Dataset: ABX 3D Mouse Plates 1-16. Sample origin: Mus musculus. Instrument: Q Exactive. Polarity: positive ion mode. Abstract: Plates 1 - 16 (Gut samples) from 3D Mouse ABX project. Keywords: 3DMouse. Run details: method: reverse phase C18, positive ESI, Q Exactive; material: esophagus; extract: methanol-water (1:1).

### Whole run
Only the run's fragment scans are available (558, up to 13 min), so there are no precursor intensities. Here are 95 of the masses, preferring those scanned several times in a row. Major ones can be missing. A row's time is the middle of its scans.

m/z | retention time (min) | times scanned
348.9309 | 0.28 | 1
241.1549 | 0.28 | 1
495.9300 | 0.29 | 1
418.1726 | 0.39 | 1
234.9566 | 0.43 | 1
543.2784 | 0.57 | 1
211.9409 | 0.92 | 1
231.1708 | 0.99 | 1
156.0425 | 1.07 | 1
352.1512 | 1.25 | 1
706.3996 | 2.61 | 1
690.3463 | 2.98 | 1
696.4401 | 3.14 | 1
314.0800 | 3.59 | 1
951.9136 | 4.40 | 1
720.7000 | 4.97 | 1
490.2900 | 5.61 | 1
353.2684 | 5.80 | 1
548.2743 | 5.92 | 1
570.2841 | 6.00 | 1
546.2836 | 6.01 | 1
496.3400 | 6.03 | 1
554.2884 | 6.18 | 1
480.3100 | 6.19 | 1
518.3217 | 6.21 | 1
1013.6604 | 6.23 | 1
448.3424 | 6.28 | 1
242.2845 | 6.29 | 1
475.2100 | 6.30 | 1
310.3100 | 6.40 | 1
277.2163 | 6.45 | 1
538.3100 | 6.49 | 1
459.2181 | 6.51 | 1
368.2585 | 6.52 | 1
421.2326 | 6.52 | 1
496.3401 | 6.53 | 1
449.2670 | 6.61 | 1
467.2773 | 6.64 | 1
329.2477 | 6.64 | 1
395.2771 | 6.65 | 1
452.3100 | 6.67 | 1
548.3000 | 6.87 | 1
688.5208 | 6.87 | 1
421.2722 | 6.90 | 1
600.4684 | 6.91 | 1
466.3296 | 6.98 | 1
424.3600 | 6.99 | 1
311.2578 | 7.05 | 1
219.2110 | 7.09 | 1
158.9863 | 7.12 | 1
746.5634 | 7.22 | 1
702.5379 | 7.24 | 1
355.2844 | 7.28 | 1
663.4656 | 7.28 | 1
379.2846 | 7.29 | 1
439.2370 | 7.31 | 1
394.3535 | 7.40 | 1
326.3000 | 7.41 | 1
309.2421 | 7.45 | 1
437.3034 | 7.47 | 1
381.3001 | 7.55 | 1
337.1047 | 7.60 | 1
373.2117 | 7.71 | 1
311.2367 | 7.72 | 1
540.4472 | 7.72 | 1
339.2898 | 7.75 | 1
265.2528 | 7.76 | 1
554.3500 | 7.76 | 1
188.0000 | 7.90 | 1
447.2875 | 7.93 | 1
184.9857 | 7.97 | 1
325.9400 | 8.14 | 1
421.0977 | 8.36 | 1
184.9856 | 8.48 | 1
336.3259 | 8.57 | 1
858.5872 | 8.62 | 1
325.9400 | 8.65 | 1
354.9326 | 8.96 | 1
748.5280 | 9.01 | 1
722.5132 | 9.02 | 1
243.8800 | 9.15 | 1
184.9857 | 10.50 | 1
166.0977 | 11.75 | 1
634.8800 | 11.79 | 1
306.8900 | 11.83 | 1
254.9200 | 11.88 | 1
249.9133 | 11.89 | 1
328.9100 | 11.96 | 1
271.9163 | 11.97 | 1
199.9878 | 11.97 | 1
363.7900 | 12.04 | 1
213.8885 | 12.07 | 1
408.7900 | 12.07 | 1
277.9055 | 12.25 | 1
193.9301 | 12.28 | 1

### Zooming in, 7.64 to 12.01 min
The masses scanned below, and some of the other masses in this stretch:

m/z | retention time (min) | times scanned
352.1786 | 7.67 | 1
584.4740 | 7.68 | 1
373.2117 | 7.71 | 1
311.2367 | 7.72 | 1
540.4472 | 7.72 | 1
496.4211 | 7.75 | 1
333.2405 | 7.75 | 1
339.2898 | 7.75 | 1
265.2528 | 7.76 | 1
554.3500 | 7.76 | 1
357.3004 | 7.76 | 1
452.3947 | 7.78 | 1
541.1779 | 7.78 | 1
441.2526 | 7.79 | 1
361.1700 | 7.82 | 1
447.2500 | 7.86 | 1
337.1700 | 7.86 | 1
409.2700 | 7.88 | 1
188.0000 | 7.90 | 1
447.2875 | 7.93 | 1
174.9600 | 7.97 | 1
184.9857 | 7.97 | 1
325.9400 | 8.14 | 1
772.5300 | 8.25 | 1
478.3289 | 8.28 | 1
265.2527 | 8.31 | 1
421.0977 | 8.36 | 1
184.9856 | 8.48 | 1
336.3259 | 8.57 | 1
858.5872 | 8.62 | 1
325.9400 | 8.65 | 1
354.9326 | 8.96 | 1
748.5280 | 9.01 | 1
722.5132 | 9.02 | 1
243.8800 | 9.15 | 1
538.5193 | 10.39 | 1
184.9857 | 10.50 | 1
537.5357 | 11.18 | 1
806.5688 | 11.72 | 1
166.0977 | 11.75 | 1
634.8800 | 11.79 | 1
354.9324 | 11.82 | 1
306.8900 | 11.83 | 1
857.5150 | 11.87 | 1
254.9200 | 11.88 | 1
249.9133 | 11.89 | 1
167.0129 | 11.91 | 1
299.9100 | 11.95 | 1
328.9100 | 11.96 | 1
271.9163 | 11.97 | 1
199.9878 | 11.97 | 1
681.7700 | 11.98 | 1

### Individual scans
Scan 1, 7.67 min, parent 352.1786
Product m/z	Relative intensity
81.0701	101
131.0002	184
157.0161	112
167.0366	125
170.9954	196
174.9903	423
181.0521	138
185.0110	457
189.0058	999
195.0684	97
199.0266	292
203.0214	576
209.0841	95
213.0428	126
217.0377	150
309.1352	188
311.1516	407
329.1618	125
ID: Reads as metal adduct ion. A better scan would help confirm this.

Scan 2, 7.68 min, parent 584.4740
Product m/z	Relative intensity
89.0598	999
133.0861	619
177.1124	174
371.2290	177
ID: [M+NH4]+ of C30H62O9; a weak lead is CCCCCCCCCCCCCCOCCOCCOCCOCCOCCOCCOCCOCCO or something close to it.
Annotated peaks: 371.2290 C16H35O9+ | 177.1124 C8H17O4+ | 133.0861 C6H13O3+ | 89.0598 C4H9O2+

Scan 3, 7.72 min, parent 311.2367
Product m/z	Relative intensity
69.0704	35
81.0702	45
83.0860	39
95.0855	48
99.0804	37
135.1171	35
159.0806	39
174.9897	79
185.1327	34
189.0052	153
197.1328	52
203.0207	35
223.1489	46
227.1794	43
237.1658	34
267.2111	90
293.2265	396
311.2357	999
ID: Best ion formula, uncertain: C22H31O+.
Annotated peaks: 311.2357 C22H31O+ (precursor) | 293.2265 C22H29+ loss of H2O | 267.2111 C20H27+ loss of C2H4O | 227.1794 C17H23+ loss of C5H8O | 223.1489 C17H19+ loss of C5H12O | 197.1328 C15H17+ loss of C7H14O | 185.1327 C14H17+ loss of C8H14O | 159.0806 C11H11O+ loss of C11H20 | 135.1171 C10H15+ loss of C12H16O | 99.0804 C6H11O+ | 95.0855 C7H11+ | 83.0860 C6H11+ | 81.0702 C6H9+ | 69.0704 C5H9+

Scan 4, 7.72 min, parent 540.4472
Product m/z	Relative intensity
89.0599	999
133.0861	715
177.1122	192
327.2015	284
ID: [M+NH4]+ of C28H58O8; a weak lead is CCCCCCCCCCCCCCOCCOCCOCCOCCOCCOCCOCCO or something close to it.
Annotated peaks: 327.2015 C14H31O8+

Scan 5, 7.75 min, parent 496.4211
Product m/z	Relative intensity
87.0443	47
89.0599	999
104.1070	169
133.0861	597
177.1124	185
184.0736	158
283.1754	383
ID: Likely formula C26H54O7 ([M+NH4]+, ion C26H58NO7+). Class: Organooxygen compounds.
Annotated peaks: 283.1754 C12H27O7+ | 87.0443 C4H7O2+

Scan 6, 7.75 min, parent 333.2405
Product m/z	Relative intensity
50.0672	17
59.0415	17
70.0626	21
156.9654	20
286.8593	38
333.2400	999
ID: Ion formula C19H34NaO3+; adduct and structure open. This ion alone may not settle the call.

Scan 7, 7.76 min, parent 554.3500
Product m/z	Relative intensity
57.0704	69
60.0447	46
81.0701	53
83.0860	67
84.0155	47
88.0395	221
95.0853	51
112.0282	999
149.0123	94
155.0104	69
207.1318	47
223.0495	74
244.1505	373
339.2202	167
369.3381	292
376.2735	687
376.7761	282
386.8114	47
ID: By mass alone: 95.0853 C7H11+, 88.0395 C3H6NO2+, 83.0860 C6H11+, 81.0701 C6H9+, 57.0704 C4H9+. No confident formula. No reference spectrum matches.

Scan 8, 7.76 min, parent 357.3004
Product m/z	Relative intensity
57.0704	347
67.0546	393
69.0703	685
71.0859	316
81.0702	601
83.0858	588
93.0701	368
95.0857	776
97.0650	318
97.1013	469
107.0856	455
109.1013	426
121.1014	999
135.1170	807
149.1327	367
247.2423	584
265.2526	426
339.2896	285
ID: A weak lead: MG 18:1, C21H40O4, [M+H]+.
Annotated peaks: 339.2896 C21H39O3+ loss of H2O | 265.2526 C18H33O+ loss of C3H8O3 | 247.2423 C18H31+ | 149.1327 C11H17+ | 135.1170 C10H15+ | 121.1014 C9H13+ | 109.1013 C8H13+ | 107.0856 C8H11+ | 97.1013 C7H13+ | 97.0650 C6H9O+ | 95.0857 C7H11+ | 93.0701 C7H9+ | 83.0858 C6H11+ | 81.0702 C6H9+ | 71.0859 C5H11+ | 69.0703 C5H9+ | 67.0546 C5H7+ | 57.0704 C4H9+

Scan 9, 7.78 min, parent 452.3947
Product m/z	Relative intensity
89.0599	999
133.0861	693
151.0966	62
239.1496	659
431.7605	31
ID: Likely CCCCCCCCCCCCCCOCCOCCOCCOCCOCCO or a close isomer (C24H50O6, [M+NH4]+).
Annotated peaks: 239.1496 C10H23O6+ | 151.0966 C6H15O4+

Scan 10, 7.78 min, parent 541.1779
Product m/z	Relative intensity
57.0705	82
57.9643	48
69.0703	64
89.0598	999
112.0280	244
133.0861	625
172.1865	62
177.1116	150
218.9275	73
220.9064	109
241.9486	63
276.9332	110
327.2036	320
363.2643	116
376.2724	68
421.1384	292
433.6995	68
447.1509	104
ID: By mass alone: 133.0861 C6H13O3+, 89.0598 C4H9O2+, 69.0703 C5H9+, 57.0705 C4H9+. No confident formula. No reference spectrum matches.

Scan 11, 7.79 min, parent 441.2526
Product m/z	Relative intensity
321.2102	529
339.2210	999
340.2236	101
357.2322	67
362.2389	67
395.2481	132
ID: Precursor loses CH2O2 to 395.2481. Ranked ion formulas (unconfirmed): C21H37N4O4S+ 0.14. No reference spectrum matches.

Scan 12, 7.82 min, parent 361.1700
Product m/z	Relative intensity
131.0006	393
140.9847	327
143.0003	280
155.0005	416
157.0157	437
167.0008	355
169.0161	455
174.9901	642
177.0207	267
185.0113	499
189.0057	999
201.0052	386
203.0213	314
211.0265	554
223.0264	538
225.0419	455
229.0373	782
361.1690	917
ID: Reads as nickel adduct ion (NiC17H35O2S+).

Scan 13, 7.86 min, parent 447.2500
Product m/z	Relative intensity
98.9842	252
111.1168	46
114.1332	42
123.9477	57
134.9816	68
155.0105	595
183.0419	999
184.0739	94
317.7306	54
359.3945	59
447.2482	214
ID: Best ion formula, uncertain: C20H41NaO7P+. A better scan would help confirm this.
Structure candidates for C20H41O7P [M+Na]+, most likely first: CCCCCCCCCCCCCCCC(=O)OCC(O)COP(=O)(O)OC (36%) | CCCCCCCCCCCCCCCC(=O)OC(CO)COP(=O)(O)OC (in silico) (3%) | not listed (61%)
Annotated peaks: 447.2482 C20H41NaO7P+ (precursor) | 134.9816 CH5NaO4P+ | 111.1168 C8H15+

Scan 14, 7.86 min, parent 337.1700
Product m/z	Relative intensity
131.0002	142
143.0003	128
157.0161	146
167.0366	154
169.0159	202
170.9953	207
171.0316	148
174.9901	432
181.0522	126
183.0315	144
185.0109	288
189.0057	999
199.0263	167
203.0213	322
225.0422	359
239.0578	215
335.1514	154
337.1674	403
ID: Reads as nickel adduct ion (NiC15H35O2S+).

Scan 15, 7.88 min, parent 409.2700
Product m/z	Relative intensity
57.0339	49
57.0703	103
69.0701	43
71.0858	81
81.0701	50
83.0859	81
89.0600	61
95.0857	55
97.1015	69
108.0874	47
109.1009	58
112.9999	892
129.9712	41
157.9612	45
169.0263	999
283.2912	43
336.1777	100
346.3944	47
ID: Likely formula C20H41O6P ([M+H]+, ion C20H42O6P+).
Structure candidates for C20H41O6P [M+H]+, most likely first: CCCCCCCCCCCCCCCC1OCC(COP(=O)(O)OC)O1 (in silico) (19%) | not listed (81%)
Annotated peaks: 169.0263 C4H10O5P+ | 112.9999 CH6O4P+ | 109.1009 C8H13+ | 97.1015 C7H13+ | 95.0857 C7H11+ | 89.0600 C4H9O2+ | 83.0859 C6H11+ | 81.0701 C6H9+ | 71.0858 C5H11+ | 69.0701 C5H9+ | 57.0703 C4H9+ | 57.0339 C3H5O+

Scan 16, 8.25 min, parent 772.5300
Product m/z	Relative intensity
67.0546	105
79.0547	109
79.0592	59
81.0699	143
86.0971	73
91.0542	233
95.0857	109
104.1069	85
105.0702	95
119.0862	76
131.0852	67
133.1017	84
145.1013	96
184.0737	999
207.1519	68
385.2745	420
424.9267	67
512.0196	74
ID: By mass alone: 145.1013 C11H13+, 133.1017 C10H13+, 131.0852 C10H11+, 119.0862 C9H11+, 105.0702 C8H9+, 104.1069 C5H14NO+, 95.0857 C7H11+, 91.0542 C7H7+, 86.0971 C5H12N+, 81.0699 C6H9+, 79.0547 C6H7+, 67.0546 C5H7+. No confident formula. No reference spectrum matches.

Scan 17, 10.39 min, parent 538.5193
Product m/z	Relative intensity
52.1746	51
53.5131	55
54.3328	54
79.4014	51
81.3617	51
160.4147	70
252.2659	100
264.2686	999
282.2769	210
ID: Likely the lipid Cer 34:1;O2 (C34H67NO3, [M+H]+).
Annotated peaks: 264.2686 C18H34N+

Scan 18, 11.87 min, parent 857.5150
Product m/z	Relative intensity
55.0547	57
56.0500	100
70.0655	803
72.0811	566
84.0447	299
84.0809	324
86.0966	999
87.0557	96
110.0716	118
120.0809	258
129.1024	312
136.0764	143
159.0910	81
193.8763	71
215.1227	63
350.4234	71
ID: By mass alone: 136.0764 C8H10NO+, 129.1024 C6H13N2O+, 120.0809 C8H10N+, 110.0716 C5H8N3+, 87.0557 C3H7N2O+, 86.0966 C5H12N+, 84.0809 C5H10N+, 84.0447 C4H6NO+, 72.0811 C4H10N+, 70.0655 C4H8N+, 56.0500 C3H6N+, 55.0547 C4H7+. No confident formula. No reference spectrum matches.

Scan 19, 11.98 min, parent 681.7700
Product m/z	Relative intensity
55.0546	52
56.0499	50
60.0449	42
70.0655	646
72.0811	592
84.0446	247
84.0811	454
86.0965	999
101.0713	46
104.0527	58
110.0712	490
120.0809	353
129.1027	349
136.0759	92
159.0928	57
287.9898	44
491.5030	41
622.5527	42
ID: By mass alone: 136.0759 C8H10NO+, 129.1027 C6H13N2O+, 120.0809 C8H10N+, 110.0712 C5H8N3+, 86.0965 C5H12N+, 84.0811 C5H10N+, 84.0446 C4H6NO+, 72.0811 C4H10N+, 70.0655 C4H8N+, 55.0546 C4H7+. No confident formula. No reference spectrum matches.

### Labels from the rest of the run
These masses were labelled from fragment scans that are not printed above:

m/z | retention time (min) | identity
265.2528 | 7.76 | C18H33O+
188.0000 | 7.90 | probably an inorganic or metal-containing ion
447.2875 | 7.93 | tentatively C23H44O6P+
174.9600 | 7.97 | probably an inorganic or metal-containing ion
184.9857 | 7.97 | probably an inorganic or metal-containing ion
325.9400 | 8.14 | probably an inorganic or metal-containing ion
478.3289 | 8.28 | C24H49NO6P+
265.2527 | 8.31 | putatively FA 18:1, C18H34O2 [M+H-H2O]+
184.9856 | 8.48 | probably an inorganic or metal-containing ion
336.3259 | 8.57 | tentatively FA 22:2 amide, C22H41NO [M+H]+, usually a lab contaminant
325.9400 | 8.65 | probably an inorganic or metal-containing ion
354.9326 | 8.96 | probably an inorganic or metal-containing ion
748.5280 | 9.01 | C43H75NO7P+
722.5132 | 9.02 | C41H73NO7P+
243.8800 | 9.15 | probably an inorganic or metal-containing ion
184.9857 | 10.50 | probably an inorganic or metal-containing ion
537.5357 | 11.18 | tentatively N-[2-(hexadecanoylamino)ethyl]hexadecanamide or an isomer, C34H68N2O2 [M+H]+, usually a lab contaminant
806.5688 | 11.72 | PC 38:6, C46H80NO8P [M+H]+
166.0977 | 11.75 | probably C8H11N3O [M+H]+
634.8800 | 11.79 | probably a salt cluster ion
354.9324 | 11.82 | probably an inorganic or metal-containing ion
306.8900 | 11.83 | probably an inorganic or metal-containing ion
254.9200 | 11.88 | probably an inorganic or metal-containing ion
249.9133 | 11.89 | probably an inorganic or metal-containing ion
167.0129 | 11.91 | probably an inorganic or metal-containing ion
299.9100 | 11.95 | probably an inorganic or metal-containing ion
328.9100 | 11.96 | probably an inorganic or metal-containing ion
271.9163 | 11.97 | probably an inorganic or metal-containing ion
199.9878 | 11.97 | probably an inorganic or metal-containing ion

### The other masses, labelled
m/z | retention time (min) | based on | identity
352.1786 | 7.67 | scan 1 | probably a metal adduct ion
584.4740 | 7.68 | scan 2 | tentatively CCCCCCCCCCCCCCOCCOCCOCCOCCOCCOCCOCCOCCO or an isomer, C30H62O9 [M+NH4]+, usually a lab contaminant
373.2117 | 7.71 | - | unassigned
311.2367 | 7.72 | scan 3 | tentatively C22H31O+
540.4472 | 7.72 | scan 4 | tentatively CCCCCCCCCCCCCCOCCOCCOCCOCCOCCOCCOCCO or an isomer, C28H58O8 [M+NH4]+, usually a lab contaminant
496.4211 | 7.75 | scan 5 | probably C26H54O7 [M+NH4]+, in a PEG-type series, so probably a contaminant
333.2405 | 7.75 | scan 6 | probably C19H34NaO3+
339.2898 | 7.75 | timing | probably [M+H-H2O]+ of the molecule that gives 357.3004 (tentatively MG 18:1)
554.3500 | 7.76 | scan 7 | unassigned
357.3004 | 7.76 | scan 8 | tentatively MG 18:1, C21H40O4 [M+H]+
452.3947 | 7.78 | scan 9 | likely CCCCCCCCCCCCCCOCCOCCOCCOCCOCCO or an isomer, C24H50O6 [M+NH4]+, usually a lab contaminant
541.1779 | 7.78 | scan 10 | unassigned
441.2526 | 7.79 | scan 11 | unassigned
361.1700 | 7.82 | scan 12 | probably a nickel adduct ion
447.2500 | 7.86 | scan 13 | tentatively C20H41NaO7P+
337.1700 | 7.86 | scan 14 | probably a nickel adduct ion
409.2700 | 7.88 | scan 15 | probably C20H41O6P [M+H]+
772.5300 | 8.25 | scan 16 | unassigned
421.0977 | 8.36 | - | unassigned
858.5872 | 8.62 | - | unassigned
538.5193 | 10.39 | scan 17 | likely Cer 34:1;O2, C34H67NO3 [M+H]+
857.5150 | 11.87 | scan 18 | unassigned
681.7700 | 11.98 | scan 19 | unassigned

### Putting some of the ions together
- At 7.76 min, 2 masses probably come from one molecule, tentatively MG 18:1 (C21H40O4): 357.3004 [M+H]+ and 339.2898 [M+H-H2O]+.